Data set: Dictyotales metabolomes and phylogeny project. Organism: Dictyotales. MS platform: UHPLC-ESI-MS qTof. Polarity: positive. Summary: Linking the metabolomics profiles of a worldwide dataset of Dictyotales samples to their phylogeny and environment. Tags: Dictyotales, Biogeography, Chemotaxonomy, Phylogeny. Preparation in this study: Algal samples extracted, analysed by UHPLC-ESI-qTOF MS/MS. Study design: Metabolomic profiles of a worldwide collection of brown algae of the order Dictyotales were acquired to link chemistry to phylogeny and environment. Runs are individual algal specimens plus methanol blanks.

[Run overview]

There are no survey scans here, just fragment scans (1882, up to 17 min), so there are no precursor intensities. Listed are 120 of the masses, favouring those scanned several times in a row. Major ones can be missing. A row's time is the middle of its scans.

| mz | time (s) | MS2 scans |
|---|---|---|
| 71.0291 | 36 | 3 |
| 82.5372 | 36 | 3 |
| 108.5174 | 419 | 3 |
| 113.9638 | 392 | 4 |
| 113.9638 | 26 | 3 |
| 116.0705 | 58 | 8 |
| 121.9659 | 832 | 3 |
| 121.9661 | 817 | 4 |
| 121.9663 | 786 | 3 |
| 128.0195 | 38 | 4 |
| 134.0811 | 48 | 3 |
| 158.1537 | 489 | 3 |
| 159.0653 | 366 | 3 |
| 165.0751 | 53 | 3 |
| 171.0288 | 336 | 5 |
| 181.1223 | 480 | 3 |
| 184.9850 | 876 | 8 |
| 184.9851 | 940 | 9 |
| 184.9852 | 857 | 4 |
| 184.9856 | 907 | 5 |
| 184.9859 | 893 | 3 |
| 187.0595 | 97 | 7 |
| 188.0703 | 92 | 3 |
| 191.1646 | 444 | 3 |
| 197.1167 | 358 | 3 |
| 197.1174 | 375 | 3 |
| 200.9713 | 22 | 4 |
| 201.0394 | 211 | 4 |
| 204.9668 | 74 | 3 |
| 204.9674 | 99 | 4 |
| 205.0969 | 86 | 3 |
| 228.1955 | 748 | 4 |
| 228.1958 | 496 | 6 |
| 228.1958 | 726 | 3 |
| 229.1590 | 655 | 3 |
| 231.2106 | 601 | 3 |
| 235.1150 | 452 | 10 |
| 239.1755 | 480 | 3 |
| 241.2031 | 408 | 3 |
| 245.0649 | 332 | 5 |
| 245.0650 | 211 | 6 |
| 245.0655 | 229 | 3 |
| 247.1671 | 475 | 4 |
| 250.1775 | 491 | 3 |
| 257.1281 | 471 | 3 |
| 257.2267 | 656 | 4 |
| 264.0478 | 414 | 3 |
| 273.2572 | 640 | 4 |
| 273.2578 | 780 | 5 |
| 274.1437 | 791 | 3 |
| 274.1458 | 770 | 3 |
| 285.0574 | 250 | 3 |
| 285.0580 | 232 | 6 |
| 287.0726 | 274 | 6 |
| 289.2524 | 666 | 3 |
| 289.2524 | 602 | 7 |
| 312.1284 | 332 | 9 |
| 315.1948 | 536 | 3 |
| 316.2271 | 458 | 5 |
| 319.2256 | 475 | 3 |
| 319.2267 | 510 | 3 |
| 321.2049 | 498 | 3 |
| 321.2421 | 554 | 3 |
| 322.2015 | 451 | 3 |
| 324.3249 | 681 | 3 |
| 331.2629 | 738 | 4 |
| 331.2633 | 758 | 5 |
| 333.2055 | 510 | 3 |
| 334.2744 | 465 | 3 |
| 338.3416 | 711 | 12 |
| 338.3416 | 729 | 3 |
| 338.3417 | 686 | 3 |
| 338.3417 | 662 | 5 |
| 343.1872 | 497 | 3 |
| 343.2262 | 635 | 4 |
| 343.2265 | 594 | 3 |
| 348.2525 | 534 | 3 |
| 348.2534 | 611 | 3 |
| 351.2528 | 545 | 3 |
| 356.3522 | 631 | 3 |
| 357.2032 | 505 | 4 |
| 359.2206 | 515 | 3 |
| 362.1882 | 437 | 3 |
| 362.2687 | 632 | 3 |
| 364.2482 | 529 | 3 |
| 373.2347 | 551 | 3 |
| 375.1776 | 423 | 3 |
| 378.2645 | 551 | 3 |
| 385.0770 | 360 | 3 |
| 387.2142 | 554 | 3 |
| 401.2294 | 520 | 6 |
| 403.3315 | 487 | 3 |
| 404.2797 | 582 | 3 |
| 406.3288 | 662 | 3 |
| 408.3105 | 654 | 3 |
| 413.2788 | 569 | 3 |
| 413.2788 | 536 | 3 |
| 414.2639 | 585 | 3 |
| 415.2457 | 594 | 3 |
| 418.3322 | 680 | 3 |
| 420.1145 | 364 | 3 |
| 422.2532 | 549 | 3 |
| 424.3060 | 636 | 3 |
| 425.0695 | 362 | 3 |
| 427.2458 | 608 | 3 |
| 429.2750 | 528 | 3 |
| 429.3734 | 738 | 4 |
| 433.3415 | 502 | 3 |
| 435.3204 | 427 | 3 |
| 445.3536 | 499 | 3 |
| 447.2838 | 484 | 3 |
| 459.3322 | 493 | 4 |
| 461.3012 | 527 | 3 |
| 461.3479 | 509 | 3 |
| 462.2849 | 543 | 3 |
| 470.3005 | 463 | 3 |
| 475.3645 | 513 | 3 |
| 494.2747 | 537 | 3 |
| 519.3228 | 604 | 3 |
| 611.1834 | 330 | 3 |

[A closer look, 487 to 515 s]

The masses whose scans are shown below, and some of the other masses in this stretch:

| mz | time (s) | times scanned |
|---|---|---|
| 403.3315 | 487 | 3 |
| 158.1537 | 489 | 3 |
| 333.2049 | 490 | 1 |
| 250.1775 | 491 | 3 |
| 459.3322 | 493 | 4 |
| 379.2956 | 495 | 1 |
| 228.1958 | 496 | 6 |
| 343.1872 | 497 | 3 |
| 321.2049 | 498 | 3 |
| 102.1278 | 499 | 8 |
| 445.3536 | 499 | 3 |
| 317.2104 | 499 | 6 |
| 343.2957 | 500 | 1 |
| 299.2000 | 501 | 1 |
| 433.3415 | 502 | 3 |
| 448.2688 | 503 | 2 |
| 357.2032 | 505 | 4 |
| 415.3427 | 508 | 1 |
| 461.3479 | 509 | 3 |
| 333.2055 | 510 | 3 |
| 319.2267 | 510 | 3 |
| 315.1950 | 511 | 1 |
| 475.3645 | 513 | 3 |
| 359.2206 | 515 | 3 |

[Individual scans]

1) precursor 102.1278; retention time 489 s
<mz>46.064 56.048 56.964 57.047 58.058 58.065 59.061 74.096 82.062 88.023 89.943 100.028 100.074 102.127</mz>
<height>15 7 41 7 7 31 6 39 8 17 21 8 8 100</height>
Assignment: Ion formula C6H16N+; adduct and structure open.

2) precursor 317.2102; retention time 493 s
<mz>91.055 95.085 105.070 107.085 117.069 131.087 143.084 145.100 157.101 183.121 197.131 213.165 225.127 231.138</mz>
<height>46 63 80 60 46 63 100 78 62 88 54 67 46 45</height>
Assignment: Ion formula C20H29O3+; adduct and structure open.

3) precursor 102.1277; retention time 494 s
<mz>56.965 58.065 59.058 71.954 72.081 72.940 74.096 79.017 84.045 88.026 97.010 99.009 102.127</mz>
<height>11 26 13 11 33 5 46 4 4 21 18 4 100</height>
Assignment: Likely formula C6H15N ([M+H]+, ion C6H16N+). (p = 0.95).
Annotated peaks: 102.127 = precursor; 74.096 = C4H12N+ (C2H4 lost); 72.081 = C4H10N+ (C2H6 lost); 58.065 = C3H8N+ (C3H8 lost)
Possible structures for C6H15N [M+H]+ (probability): Triethylamine, CCN(CC)CC, p=36%; hexylamine, CCCCCCN, p=26%; 2-hexanamine, CCCCC(C)N, p=7%; not listed, p=31%

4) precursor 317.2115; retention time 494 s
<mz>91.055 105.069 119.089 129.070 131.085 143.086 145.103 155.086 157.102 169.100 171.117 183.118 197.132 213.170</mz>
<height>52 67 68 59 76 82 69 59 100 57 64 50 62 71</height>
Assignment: Likely formula C20H28O3 ([M+H]+, ion C20H29O3+). (p = 0.86).
Annotated peaks: 197.132 = C15H17+; 183.118 = C14H15+; 171.117 = C13H15+; 169.100 = C13H13+; 157.102 = C12H13+; 155.086 = C12H11+; 143.086 = C11H11+; 131.085 = C10H11+; 129.070 = C10H9+; 105.069 = C8H9+; 91.055 = C7H7+

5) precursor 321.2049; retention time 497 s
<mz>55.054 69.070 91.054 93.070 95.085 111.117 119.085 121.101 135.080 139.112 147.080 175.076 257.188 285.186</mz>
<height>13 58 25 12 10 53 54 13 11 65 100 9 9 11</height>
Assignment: Likely formula C19H28O4 ([M+H]+, ion C19H29O4+). (p = 0.82).
Annotated peaks: 285.186 = C19H25O2+ (2 H2O lost); 175.076 = C11H11O2+; 147.080 = C10H11O+; 139.112 = C9H15O+; 135.080 = C9H11O+; 121.101 = C9H13+; 119.085 = C9H11+; 111.117 = C8H15+; 95.085 = C7H11+; 93.070 = C7H9+; 91.054 = C7H7+; 69.070 = C5H9+; 55.054 = C4H7+

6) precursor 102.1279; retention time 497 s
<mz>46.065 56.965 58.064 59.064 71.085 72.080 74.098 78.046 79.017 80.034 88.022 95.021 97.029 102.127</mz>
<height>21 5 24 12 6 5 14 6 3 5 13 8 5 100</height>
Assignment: Ion formula C6H16N+; adduct and structure open. This scan alone may not settle the call.

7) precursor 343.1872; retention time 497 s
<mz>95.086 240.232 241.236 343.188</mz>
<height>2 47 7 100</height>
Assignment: Appears at about the same time as scan 5, and the two masses fit one molecule, C19H28O4, as [M+H]+ there and [M+Na]+ here. The ion is then C19H28NaO4+.

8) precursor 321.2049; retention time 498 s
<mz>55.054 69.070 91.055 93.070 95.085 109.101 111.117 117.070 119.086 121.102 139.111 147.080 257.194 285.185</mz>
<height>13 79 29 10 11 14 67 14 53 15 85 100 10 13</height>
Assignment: Likely formula C19H28O4 ([M+H]+, ion C19H29O4+). (p = 0.82).
Annotated peaks: 285.185 = C19H25O2+ (2 H2O lost); 147.080 = C10H11O+; 139.111 = C9H15O+; 121.102 = C9H13+; 119.086 = C9H11+; 117.070 = C9H9+; 111.117 = C8H15+; 109.101 = C8H13+; 95.085 = C7H11+; 93.070 = C7H9+; 91.055 = C7H7+; 69.070 = C5H9+; 55.054 = C4H7+

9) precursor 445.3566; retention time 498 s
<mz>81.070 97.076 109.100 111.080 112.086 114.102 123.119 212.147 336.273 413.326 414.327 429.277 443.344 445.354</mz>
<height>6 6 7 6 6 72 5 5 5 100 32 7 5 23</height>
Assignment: Low-mass fragments fit 114.102 C5H12N3+, 112.086 C5H10N3+, 109.100 C8H13+, 97.076 C5H9N2+, 81.070 C6H9+.

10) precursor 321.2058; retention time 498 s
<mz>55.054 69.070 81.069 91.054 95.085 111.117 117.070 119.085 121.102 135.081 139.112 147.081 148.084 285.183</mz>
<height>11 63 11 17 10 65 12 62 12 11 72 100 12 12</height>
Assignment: Likely formula C19H28O4 ([M+H]+, ion C19H29O4+). (p = 0.82).
Annotated peaks: 147.081 = C10H11O+; 139.112 = C9H15O+; 135.081 = C9H11O+; 121.102 = C9H13+; 119.085 = C9H11+; 117.070 = C9H9+; 111.117 = C8H15+; 95.085 = C7H11+; 91.054 = C7H7+; 81.069 = C6H9+; 69.070 = C5H9+; 55.054 = C4H7+

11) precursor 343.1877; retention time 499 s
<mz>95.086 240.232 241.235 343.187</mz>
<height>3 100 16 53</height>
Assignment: Comes out with scan 5, and together they fit one molecule, C19H28O4, as [M+H]+ there and [M+Na]+ here. So this ion is probably C19H28NaO4+.

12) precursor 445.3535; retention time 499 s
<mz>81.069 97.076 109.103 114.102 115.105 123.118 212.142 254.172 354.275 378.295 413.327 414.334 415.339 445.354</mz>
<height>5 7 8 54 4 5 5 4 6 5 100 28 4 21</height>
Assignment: Formula candidates: C26H45N4O2+, score 0.13. Neutral losses: CH4O to 413.327. Low-mass fragments fit 114.102 C5H12N3+, 97.076 C5H9N2+.

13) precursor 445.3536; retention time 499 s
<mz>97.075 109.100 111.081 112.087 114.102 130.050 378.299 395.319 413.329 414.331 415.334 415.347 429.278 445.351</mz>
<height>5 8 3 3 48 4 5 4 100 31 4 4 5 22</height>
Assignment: Neutral losses: CH4O to 413.329. Low-mass fragments fit 114.102 C5H12N3+, 109.100 C8H13+, 97.075 C5H9N2+.

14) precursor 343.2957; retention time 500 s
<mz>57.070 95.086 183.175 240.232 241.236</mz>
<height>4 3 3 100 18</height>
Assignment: [M+H]+ of Lauramidopropyl betaine (C19H38N2O3); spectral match. C(CCNC(=O)CCCCCCCCCCC)[N+](C)(C)CC(=O)[O-] The spectrum does not place double bonds or branches.
Annotated peaks: 240.232 = C15H30NO+; 183.175 = C12H23O+; 95.086 = C7H11+; 57.070 = C4H9+

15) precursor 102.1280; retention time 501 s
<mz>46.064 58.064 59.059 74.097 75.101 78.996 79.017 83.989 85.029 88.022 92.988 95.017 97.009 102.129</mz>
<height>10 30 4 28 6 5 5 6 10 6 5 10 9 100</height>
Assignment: Ion formula C6H16N+; adduct and structure open. This scan alone may not settle the call.

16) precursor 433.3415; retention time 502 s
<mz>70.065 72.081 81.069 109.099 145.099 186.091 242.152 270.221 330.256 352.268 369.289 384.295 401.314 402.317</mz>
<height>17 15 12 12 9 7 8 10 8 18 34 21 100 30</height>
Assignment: Ion formula probably C26H45N2O3+. (p = 0.57).
Annotated peaks: 401.314 = C25H41N2O2+ (CH4O lost); 369.289 = C24H37N2O+; 270.221 = C19H28N+; 186.091 = C12H12NO+; 81.069 = C6H9+; 72.081 = C4H10N+; 70.065 = C4H8N+
Possible structures for C26H44N2O3 [M+H]+ (probability): CC(C1C(O)CC2(C)C3CCC4C(C)(CO)C(N)CCC45CC35C(=O)CC12C)N(C)C, p=10%; not listed, p=90%

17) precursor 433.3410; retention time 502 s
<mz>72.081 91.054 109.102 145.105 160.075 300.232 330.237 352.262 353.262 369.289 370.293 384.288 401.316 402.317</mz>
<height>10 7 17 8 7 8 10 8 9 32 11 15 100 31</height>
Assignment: Neutral losses: CH4O to 401.316. Low-mass fragments fit 109.102 C8H13+, 91.054 C7H7+, 72.081 C4H10N+.

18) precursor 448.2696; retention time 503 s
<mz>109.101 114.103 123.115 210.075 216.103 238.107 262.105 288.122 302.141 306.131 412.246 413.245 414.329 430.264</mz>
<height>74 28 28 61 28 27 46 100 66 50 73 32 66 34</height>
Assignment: Ion formula probably C25H38NO6+.

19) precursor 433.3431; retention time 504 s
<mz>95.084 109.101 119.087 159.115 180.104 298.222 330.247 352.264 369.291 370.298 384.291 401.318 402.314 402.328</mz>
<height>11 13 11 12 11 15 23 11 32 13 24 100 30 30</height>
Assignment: Formula candidates: C24H50O4P+, score 0.47; C26H45N2O3+, score 0.12. Neutral losses: CH4O to 401.318. Low-mass fragments fit 109.101 C8H13+.

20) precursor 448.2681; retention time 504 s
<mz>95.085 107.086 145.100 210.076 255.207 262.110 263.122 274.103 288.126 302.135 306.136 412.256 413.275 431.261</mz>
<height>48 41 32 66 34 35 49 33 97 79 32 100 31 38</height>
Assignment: Ion formula probably C25H38NO6+. This scan alone may not settle the call. Some main peaks are unassigned, so the spectrum may be mixed.

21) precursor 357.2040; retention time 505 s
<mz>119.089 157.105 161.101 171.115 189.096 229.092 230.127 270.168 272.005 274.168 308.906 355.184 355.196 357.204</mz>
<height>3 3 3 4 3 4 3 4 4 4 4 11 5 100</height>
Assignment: Ion formula probably C20H30NaO4+. This scan alone may not settle the call.

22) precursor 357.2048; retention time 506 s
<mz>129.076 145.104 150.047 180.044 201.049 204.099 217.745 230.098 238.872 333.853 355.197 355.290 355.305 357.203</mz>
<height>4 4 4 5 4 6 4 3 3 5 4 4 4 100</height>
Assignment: Ion formula probably C20H30NaO4+. This scan alone may not settle the call.

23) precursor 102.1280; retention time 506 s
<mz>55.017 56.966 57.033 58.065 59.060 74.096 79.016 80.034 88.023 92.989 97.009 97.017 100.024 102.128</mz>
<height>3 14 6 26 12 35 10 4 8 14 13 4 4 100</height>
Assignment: [M+H]+ of C6H15N; best candidate, uncertain: Triethylamine, CCN(CC)CC.

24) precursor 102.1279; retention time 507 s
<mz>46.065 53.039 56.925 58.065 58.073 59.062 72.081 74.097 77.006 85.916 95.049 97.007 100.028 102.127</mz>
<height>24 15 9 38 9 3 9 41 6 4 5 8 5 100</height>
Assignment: Likely formula C6H15N ([M+H]+, ion C6H16N+). (p = 0.83).
Annotated peaks: 102.127 = precursor; 74.097 = C4H12N+ (C2H4 lost); 72.081 = C4H10N+ (C2H6 lost); 58.065 = C3H8N+ (C3H8 lost); 46.065 = C2H8N+ (C4H8 lost)
Possible structures for C6H15N [M+H]+ (probability): Triethylamine, CCN(CC)CC, p=45%; not listed, p=55%

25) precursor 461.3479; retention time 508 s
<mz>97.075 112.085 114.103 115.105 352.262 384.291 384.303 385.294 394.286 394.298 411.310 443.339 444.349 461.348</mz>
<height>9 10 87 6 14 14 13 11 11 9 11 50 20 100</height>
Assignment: Ion formula probably C26H45N4O3+. (p = 0.83).
Annotated peaks: 443.339 = C26H43N4O2+ (H2O lost); 411.310 = C25H39N4O+; 394.286 = C25H36N3O+; 385.294 = C23H37N4O+ (C3H8O2 lost); 384.291 = C25H38NO2+ (CH7N3O lost); 352.262 = C24H34NO+; 114.103 = C5H12N3+; 97.075 = C5H9N2+

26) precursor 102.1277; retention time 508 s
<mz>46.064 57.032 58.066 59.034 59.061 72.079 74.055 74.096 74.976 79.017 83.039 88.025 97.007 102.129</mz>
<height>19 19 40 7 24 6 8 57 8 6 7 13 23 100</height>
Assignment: [M+H]+ of C6H15N; best candidate, uncertain: Triethylamine, CCN(CC)CC.

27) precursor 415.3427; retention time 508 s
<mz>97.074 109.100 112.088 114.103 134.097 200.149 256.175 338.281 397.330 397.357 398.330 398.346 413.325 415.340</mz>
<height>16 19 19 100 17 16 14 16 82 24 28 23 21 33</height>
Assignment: Low-mass fragments fit 134.097 C9H12N+.

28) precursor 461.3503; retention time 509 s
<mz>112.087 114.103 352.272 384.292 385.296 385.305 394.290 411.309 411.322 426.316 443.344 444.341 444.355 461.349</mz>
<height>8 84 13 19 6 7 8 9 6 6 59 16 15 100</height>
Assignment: Ion formula probably C26H45N4O3+. This scan alone may not settle the call.

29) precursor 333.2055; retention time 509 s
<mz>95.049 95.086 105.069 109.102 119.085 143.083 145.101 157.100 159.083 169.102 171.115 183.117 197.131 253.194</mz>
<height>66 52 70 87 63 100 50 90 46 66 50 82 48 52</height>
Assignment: Likely formula C20H28O4 ([M+H]+, ion C20H29O4+).

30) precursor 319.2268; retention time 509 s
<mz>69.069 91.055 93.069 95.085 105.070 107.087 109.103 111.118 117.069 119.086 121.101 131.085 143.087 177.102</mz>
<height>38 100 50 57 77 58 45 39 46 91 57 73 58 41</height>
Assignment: Ion formula C20H31O3+; adduct and structure open. This scan alone may not settle the call.

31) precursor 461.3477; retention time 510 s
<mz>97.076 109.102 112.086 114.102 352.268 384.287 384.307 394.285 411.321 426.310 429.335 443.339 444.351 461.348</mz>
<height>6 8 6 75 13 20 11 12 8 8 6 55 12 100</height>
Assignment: Ion formula probably C26H45N4O3+. (p = 0.86).
Annotated peaks: 461.348 = precursor; 443.339 = C26H43N4O2+ (H2O lost); 426.310 = C26H40N3O2+ (H2O + NH3 lost); 394.285 = C25H36N3O+; 384.287 = C23H36N4O+•; 114.102 = C5H12N3+; 112.086 = C5H10N3+; 109.102 = C8H13+; 97.076 = C5H9N2+

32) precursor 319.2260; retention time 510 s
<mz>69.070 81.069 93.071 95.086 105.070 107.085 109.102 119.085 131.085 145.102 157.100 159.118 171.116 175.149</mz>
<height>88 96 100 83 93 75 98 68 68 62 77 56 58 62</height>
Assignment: Ion formula C20H31O3+; adduct and structure open. (p = 1.00).
Annotated peaks: 175.149 = C13H19+; 171.116 = C13H15+; 131.085 = C10H11+; 119.085 = C9H11+; 109.102 = C8H13+; 107.085 = C8H11+; 105.070 = C8H9+; 95.086 = C7H11+; 93.071 = C7H9+; 81.069 = C6H9+; 69.070 = C5H9+
Possible structures for C20H30O3 [M+H]+ (probability): CC1=CC(=O)C(=O)C(C)CC(CO)C(C)CC2C=C(C)C2CC1, p=11%; not listed, p=89%

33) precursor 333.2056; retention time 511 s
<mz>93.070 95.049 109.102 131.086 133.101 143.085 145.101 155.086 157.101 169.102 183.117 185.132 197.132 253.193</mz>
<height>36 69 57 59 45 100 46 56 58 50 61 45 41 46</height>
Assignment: Ion formula C20H29O4+; adduct and structure open. (p = 1.00).
Annotated peaks: 197.132 = C15H17+; 185.132 = C14H17+; 183.117 = C14H15+; 169.102 = C13H13+; 157.101 = C12H13+; 155.086 = C12H11+; 145.101 = C11H13+; 143.085 = C11H11+; 133.101 = C10H13+; 131.086 = C10H11+; 109.102 = C8H13+; 95.049 = C6H7O+; 93.070 = C7H9+

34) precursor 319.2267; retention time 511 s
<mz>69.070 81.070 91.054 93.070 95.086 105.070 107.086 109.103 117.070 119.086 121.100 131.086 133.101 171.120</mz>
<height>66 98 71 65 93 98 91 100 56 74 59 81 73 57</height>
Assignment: Ion formula C20H31O3+; adduct and structure open. (p = 0.99).
Annotated peaks: 133.101 = C10H13+; 131.086 = C10H11+; 119.086 = C9H11+; 117.070 = C9H9+; 107.086 = C8H11+; 105.070 = C8H9+; 95.086 = C7H11+; 93.070 = C7H9+; 91.054 = C7H7+; 81.070 = C6H9+; 69.070 = C5H9+

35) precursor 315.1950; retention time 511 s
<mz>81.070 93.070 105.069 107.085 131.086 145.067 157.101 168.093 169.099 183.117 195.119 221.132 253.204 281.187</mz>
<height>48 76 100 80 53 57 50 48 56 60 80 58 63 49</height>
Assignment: Ion formula C20H27O3+; adduct and structure open.

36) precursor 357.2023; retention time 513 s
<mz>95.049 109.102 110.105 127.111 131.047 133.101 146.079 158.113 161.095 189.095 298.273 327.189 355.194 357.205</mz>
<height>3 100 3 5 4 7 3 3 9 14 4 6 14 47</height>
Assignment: Ion formula probably C20H30NaO4+. This scan alone may not settle the call. (p = 0.73).
Annotated peaks: 357.205 = precursor; 161.095 = C9H14NaO+; 133.101 = C10H13+; 127.111 = C8H15O+; 109.102 = C8H13+

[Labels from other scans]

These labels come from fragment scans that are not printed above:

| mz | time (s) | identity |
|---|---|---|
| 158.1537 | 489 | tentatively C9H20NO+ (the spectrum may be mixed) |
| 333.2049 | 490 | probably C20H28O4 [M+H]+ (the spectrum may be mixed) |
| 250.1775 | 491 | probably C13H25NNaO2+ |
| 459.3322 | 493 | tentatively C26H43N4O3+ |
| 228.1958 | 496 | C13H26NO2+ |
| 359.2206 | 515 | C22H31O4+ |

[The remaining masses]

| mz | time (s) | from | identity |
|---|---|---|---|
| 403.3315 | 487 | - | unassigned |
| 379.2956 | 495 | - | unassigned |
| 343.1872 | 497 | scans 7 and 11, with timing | probably [M+Na]+ of the molecule that gives 321.2049 (C19H28O4) |
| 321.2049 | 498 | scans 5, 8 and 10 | probably C19H28O4 [M+H]+ |
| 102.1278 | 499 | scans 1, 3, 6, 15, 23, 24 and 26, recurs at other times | tentatively Triethylamine, C6H15N [M+H]+, usually a lab contaminant (perhaps background, or a peak's tail) |
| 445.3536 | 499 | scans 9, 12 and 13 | unassigned |
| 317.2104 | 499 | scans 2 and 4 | probably C20H28O3 [M+H]+ |
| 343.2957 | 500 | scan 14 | putatively Lauramidopropyl betaine or an isomer, C19H38N2O3 [M+H]+, usually a lab contaminant |
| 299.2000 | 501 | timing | probably [M+H-H2O]+ of the molecule that gives 317.2104 (C20H28O3) |
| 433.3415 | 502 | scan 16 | tentatively C26H45N2O3+ |
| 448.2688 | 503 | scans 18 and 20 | tentatively C25H38NO6+ |
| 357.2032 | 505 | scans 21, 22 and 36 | tentatively C20H30NaO4+ |
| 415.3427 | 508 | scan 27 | unassigned |
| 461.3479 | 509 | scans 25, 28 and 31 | tentatively C26H45N4O3+ |
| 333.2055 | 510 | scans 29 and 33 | probably C20H28O4 [M+H]+ |
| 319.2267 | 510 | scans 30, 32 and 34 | probably C20H31O3+ |
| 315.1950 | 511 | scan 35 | probably C20H27O3+ |
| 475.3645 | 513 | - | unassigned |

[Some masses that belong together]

- At 498 s, 2 masses probably come from one molecule, C19H28O4: 321.2049 [M+H]+ and 343.1872 [M+Na]+.
- At 499 s, 2 masses probably come from one molecule, C20H28O3: 317.2104 [M+H]+ and 299.2000 [M+H-H2O]+.